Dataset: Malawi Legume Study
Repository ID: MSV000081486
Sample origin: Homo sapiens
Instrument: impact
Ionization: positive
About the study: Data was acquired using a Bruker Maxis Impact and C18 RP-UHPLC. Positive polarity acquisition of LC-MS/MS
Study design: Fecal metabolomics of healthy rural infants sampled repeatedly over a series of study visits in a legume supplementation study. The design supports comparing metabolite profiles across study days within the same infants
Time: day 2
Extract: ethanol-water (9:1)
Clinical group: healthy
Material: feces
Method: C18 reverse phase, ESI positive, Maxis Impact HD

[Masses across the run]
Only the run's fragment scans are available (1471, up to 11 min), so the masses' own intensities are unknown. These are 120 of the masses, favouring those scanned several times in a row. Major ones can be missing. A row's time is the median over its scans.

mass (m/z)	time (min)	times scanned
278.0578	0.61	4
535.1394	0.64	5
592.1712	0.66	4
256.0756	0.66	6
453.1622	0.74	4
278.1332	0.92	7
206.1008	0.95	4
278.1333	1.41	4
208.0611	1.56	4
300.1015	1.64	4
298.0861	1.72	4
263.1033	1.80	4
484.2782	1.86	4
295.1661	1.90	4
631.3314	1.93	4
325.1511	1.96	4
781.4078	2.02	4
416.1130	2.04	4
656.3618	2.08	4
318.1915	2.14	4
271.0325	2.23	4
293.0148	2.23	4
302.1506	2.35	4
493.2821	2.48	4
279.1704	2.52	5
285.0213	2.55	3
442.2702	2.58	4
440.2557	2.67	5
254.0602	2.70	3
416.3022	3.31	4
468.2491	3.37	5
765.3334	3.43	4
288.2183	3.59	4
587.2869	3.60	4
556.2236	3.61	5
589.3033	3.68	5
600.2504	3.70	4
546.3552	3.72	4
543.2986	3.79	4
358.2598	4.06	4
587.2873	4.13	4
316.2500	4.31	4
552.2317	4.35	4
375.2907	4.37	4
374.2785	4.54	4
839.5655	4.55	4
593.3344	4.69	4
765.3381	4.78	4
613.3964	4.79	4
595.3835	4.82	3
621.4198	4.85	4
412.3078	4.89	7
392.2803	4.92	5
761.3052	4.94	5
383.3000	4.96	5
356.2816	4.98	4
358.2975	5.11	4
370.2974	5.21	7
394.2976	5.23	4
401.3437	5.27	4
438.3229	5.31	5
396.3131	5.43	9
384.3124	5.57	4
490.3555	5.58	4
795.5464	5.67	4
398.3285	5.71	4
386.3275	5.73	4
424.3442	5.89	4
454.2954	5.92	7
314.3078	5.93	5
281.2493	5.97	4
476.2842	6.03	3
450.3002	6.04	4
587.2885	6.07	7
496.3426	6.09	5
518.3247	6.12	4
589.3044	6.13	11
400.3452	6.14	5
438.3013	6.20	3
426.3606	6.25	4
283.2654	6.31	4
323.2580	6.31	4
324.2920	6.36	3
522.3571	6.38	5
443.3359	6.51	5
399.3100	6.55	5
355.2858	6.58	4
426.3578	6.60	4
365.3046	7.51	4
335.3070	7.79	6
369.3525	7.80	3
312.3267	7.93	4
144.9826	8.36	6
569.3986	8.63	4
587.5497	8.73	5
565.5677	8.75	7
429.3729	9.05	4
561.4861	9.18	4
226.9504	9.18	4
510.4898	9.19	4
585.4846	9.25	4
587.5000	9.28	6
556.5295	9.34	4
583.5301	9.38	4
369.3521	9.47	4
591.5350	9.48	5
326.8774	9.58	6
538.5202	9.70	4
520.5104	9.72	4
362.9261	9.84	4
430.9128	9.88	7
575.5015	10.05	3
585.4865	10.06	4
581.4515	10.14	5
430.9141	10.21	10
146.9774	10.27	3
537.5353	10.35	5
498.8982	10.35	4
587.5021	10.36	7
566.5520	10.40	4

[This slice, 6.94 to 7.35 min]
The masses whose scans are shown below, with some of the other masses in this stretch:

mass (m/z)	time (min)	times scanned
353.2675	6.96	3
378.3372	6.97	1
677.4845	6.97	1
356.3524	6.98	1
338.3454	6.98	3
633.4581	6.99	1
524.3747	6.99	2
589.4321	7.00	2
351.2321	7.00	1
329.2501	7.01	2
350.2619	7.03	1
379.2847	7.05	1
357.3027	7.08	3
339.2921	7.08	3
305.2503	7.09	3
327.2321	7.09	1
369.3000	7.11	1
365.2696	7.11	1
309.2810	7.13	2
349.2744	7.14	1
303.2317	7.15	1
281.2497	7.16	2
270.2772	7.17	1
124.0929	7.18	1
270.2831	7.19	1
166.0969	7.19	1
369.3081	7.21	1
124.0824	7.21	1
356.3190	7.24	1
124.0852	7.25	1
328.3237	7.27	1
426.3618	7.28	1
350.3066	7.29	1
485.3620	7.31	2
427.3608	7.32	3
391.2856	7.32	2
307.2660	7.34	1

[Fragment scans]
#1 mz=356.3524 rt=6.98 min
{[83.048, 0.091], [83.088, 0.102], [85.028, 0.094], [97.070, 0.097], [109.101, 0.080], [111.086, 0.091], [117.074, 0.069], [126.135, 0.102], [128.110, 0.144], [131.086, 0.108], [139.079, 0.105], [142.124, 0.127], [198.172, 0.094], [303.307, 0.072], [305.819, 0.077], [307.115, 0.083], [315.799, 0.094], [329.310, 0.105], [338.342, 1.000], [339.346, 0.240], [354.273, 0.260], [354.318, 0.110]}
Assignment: Tentative composition C22H46NO2+.

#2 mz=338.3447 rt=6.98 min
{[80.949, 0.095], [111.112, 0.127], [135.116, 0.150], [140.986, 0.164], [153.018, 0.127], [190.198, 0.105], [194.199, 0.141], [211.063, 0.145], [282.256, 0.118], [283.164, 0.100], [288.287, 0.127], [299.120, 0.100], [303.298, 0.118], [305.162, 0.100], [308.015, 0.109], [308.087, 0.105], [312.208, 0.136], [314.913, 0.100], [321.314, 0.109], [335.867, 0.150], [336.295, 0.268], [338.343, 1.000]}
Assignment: Ion formula C22H44NO+; adduct and structure open. This scan alone may not settle the call.

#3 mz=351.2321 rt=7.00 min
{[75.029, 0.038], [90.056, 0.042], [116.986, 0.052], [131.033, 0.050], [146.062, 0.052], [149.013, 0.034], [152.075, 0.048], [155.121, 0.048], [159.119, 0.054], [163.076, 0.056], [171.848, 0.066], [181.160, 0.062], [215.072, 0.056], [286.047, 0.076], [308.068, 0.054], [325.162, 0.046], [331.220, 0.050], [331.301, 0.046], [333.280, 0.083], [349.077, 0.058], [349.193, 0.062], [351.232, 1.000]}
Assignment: Ion formula C22H32NaO2+; adduct and structure open. This ion alone may not settle the call.

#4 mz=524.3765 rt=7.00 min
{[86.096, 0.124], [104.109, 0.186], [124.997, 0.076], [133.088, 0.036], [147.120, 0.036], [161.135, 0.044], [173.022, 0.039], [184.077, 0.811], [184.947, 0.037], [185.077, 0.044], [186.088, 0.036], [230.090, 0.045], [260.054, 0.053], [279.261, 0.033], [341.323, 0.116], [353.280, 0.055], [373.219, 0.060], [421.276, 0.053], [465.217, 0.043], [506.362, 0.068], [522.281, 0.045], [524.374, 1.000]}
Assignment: Tentative composition C26H55NO7P+. (p = 0.84). Likely class: Glycerophospholipids.
Fragment ions: 86.096: C5H12N+; 104.109: C5H14NO+; 184.077: C12H10NO+; 186.088: C5H17NO4P+; 341.323: C25H41+; 353.280: C18H42O4P+; 506.362: C26H53NO6P+; 524.374: precursor

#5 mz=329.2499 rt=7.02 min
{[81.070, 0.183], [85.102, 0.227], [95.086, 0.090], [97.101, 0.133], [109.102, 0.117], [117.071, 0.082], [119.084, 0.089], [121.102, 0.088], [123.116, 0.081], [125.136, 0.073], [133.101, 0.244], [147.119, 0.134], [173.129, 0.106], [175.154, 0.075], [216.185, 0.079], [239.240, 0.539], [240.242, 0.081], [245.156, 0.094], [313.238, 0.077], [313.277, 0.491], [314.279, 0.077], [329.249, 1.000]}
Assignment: Ion formula C22H33O2+; adduct and structure open. (p = 1.00).
Fragment ions: 81.070: C6H9+; 85.102: C6H13+; 95.086: C7H11+; 97.101: C7H13+; 109.102: C8H13+; 117.071: C9H9+; 121.102: C9H13+; 123.116: C9H15+; 133.101: C10H13+; 147.119: C11H15+; 245.156: C16H21O2+; 329.249: precursor

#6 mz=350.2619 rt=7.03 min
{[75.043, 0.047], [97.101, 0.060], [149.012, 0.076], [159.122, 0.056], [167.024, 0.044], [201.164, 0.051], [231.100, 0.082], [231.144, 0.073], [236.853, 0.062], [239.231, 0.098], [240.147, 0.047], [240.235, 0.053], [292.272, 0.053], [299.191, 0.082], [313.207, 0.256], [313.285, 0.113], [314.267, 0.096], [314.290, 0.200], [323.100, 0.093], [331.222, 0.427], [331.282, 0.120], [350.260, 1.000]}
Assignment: Small ions: 97.101 C7H13+, 75.043 C3H7O2+. No formula scored well. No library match.

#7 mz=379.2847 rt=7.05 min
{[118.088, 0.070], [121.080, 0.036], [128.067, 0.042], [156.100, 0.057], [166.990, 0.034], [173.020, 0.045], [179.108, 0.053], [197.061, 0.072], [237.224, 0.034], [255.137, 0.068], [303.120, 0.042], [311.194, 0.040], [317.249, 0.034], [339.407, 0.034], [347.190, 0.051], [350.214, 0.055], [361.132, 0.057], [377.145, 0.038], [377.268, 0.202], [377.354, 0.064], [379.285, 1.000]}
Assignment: Tentative composition C23H39O4+. This scan alone may not settle the call.

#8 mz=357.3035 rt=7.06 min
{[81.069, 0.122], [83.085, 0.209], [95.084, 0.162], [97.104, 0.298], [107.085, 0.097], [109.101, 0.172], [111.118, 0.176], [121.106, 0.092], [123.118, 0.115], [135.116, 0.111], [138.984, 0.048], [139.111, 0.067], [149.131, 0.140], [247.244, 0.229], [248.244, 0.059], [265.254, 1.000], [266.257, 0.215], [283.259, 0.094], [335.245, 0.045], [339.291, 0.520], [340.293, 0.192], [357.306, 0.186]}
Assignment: C21H40O4, [M+H]+: MG 18:1 or an isomer (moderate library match). Compound class: monoacylglycerol.
Fragment ions: 81.069: C6H9+; 83.085: C6H11+; 95.084: C7H11+; 107.085: C8H11+; 109.101: C8H13+; 111.118: C8H15+; 123.118: C9H15+; 135.116: C10H15+; 139.111: C9H15O+; 247.244: C18H31+; 265.254: C18H33O+; 339.291: C21H39O3+

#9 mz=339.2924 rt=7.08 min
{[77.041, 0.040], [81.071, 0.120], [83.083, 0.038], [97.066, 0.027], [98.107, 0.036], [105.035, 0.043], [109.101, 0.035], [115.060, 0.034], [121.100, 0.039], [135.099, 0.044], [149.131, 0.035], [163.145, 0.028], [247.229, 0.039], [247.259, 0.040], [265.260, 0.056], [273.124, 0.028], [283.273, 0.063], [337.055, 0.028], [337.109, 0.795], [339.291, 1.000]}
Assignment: Ion formula C21H39O3+; adduct and structure open. This scan alone may not settle the call.

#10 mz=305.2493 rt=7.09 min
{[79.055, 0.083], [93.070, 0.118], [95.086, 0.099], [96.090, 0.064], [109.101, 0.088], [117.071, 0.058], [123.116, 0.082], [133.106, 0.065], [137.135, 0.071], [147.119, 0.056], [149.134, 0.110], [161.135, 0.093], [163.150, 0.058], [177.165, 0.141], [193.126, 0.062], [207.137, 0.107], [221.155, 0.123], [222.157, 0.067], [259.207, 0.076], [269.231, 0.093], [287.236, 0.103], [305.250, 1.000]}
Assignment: A weak lead: FA 20:4, C20H32O2, [M+H]+. (p = 0.53).
Fragment ions: 79.055: C6H7+; 93.070: C7H9+; 95.086: C7H11+; 109.101: C8H13+; 117.071: C9H9+; 123.116: C9H15+; 149.134: C11H17+; 161.135: C12H17+; 163.150: C12H19+; 177.165: C13H21+; 207.137: C13H19O2+; 221.155: C14H21O2+; 259.207: C18H27O+; 287.236: C20H31O+; 305.250: precursor

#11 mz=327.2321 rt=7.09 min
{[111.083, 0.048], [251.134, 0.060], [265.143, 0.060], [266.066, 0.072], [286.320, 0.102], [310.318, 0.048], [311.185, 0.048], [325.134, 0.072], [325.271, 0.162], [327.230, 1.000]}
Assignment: Appears at about the same time as scan 10, and together they fit one molecule, C20H32O2, as [M+H]+ there and [M+Na]+ here. Going by this scan only: Tentative composition C22H31O2+. This scan alone may not settle the call.

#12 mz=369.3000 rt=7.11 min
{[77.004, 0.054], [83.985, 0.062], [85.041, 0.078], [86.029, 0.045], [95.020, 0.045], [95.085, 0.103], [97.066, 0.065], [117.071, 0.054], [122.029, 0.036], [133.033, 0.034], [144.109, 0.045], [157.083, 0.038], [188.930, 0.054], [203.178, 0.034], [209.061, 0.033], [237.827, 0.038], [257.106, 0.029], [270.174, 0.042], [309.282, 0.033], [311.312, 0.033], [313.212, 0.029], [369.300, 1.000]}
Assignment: Tentative composition C22H41O4+. This scan alone may not settle the call.

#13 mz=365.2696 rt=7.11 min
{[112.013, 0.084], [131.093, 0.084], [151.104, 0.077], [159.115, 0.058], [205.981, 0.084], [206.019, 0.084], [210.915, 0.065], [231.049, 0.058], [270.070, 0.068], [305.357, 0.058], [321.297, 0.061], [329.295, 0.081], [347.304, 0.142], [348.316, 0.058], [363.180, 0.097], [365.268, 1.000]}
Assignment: Tentative composition C22H37O4+. This scan alone may not settle the call.

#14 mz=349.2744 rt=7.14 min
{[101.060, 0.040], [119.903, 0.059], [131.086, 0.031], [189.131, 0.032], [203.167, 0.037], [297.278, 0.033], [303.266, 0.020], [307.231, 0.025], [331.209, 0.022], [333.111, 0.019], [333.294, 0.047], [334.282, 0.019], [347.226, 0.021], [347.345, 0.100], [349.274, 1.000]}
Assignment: Tentative composition C22H37O3+. This scan alone may not settle the call.

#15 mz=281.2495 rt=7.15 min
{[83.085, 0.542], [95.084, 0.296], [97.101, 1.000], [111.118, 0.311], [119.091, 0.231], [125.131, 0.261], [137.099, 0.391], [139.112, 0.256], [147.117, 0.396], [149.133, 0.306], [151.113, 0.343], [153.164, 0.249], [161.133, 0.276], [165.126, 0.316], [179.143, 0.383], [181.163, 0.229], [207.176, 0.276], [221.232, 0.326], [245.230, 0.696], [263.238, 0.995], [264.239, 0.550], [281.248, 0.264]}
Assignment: Ion C18H33O2+, likely [M+H]+ of C18H32O2; structure open. (p = 0.82). Likely class: Fatty Acyls.
Fragment ions: 83.085: C6H11+; 97.101: C7H13+; 111.118: C8H15+; 139.112: C9H15O+; 147.117: C11H15+; 149.133: C11H17+; 151.113: C10H15O+; 153.164: C11H21+; 179.143: C12H19O+; 207.176: C14H23O+; 245.230: C18H29+; 263.238: C18H31O+; 281.248: precursor

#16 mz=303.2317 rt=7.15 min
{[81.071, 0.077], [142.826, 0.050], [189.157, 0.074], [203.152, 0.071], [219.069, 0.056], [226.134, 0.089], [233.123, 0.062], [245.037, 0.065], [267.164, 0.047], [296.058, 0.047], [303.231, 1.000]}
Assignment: Appears at about the same time as scan 15, and the two masses fit one molecule, C18H32O2, as [M+H]+ there and [M+Na]+ here. Going by this scan only: Ion formula C20H31O2+; adduct and structure open. This scan alone may not settle the call.

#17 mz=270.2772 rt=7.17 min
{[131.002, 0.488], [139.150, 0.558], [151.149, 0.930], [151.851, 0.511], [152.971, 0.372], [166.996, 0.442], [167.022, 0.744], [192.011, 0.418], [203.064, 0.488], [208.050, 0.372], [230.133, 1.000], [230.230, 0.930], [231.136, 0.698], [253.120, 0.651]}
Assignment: Tentative composition C17H36NO+. This scan alone may not settle the call.

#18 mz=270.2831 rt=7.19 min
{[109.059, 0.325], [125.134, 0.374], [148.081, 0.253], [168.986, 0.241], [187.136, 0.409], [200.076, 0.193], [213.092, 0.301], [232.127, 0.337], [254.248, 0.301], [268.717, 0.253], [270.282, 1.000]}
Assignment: Tentative composition C17H36NO+. This scan alone may not settle the call.

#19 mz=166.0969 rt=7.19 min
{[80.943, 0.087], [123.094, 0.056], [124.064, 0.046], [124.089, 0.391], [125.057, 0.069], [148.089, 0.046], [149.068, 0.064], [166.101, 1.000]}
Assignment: Ranked ion formulas (unconfirmed): C8H12N3O+, score 0.65. Top candidate: [M+H]+ of C8H11N3O. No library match.

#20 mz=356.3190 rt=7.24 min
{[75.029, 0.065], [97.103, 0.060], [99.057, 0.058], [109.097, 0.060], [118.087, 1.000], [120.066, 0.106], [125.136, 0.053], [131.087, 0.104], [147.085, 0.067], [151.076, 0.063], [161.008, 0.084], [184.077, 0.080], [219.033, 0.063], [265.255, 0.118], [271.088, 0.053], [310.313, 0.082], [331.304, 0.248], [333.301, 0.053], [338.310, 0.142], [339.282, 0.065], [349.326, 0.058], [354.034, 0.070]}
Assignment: Ion C21H42NO3+, likely [M+H]+ of C21H41NO3; structure open. (p = 0.80). Likely class: Carboxylic acids and derivatives.
Fragment ions: 97.103: C7H13+; 118.087: C5H12NO2+; 120.066: C4H10NO3+; 131.087: C10H11+; 151.076: C9H11O2+; 265.255: C18H33O+; 310.313: C20H40NO+; 338.310: C21H40NO2+

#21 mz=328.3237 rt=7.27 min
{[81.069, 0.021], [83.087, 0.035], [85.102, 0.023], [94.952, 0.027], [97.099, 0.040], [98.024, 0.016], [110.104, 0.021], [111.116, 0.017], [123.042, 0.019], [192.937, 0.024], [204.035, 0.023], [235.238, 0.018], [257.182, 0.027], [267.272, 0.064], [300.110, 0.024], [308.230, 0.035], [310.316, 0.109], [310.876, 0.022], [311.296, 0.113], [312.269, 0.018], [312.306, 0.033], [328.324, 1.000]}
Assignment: Ion formula C20H42NO2+; adduct and structure open.

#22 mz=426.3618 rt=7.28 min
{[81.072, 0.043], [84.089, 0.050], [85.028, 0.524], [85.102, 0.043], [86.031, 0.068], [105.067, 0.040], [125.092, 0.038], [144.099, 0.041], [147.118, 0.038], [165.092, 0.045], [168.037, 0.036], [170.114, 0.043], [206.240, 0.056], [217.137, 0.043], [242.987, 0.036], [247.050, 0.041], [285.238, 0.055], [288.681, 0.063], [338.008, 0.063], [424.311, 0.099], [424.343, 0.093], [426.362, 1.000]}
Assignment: Small ions: 147.118 C11H15+, 85.102 C6H13+. No formula scored well. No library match.

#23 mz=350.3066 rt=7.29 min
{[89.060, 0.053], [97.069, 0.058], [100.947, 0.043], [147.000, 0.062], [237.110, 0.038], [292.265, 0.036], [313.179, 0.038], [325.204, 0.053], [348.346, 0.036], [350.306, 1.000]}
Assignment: Tentative composition C22H40NO2+. This scan alone may not settle the call.

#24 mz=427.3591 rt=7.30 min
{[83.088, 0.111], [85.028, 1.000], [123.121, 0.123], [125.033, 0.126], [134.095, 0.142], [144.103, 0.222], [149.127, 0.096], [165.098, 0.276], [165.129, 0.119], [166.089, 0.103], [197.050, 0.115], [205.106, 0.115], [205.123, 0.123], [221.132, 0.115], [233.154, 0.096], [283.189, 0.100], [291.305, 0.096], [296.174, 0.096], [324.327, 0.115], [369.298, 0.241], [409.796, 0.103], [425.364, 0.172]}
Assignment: Ion formula C29H47O2+; adduct and structure open. This scan alone may not settle the call.

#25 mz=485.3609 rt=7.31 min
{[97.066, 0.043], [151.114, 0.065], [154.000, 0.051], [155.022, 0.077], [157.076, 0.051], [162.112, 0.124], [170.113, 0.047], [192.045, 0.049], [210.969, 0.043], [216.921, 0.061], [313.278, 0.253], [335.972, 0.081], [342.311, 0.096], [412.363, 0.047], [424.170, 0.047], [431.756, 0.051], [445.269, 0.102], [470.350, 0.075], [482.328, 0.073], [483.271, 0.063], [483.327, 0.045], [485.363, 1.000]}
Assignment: Tentative composition C31H49O4+. This scan alone may not settle the call.

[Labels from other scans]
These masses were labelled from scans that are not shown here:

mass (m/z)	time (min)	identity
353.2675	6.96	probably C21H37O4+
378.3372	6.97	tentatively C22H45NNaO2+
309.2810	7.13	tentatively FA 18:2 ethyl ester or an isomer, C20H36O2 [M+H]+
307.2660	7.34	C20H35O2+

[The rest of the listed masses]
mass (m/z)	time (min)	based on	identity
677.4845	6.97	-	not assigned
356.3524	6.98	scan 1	tentatively C22H46NO2+
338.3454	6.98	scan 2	probably C22H44NO+
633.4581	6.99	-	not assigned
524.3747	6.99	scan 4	tentatively C26H55NO7P+
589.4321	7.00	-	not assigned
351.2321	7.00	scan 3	probably C22H32NaO2+
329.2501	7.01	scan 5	C22H33O2+
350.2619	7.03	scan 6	not assigned
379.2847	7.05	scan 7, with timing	tentatively C23H39O4+, though it may just be [M+Na]+ of the molecule that gives 357.3027 (tentatively MG 18:1 or an isomer)
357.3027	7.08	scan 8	tentatively MG 18:1 or an isomer, C21H40O4 [M+H]+
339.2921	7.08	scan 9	probably C21H39O3+
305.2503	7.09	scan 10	tentatively FA 20:4, C20H32O2 [M+H]+
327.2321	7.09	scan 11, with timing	tentatively C22H31O2+, though it may just be [M+Na]+ of the molecule that gives 305.2503 (tentatively FA 20:4)
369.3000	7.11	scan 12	tentatively C22H41O4+
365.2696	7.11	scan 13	tentatively C22H37O4+
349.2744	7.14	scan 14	tentatively C22H37O3+
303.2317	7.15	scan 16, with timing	probably C20H31O2+, though it may just be [M+Na]+ of the molecule that gives 281.2497 (C18H32O2)
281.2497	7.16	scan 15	probably C18H32O2 [M+H]+
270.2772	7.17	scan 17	tentatively C17H36NO+
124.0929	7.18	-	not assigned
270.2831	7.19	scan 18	tentatively C17H36NO+
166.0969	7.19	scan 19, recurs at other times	not assigned (perhaps background, or a peak's tail)
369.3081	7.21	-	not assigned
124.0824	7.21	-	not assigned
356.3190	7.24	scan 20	probably C21H41NO3 [M+H]+
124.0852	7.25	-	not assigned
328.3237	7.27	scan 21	probably C20H42NO2+
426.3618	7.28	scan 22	not assigned
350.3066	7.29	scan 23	tentatively C22H40NO2+
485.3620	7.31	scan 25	tentatively C31H49O4+
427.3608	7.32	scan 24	probably C29H47O2+
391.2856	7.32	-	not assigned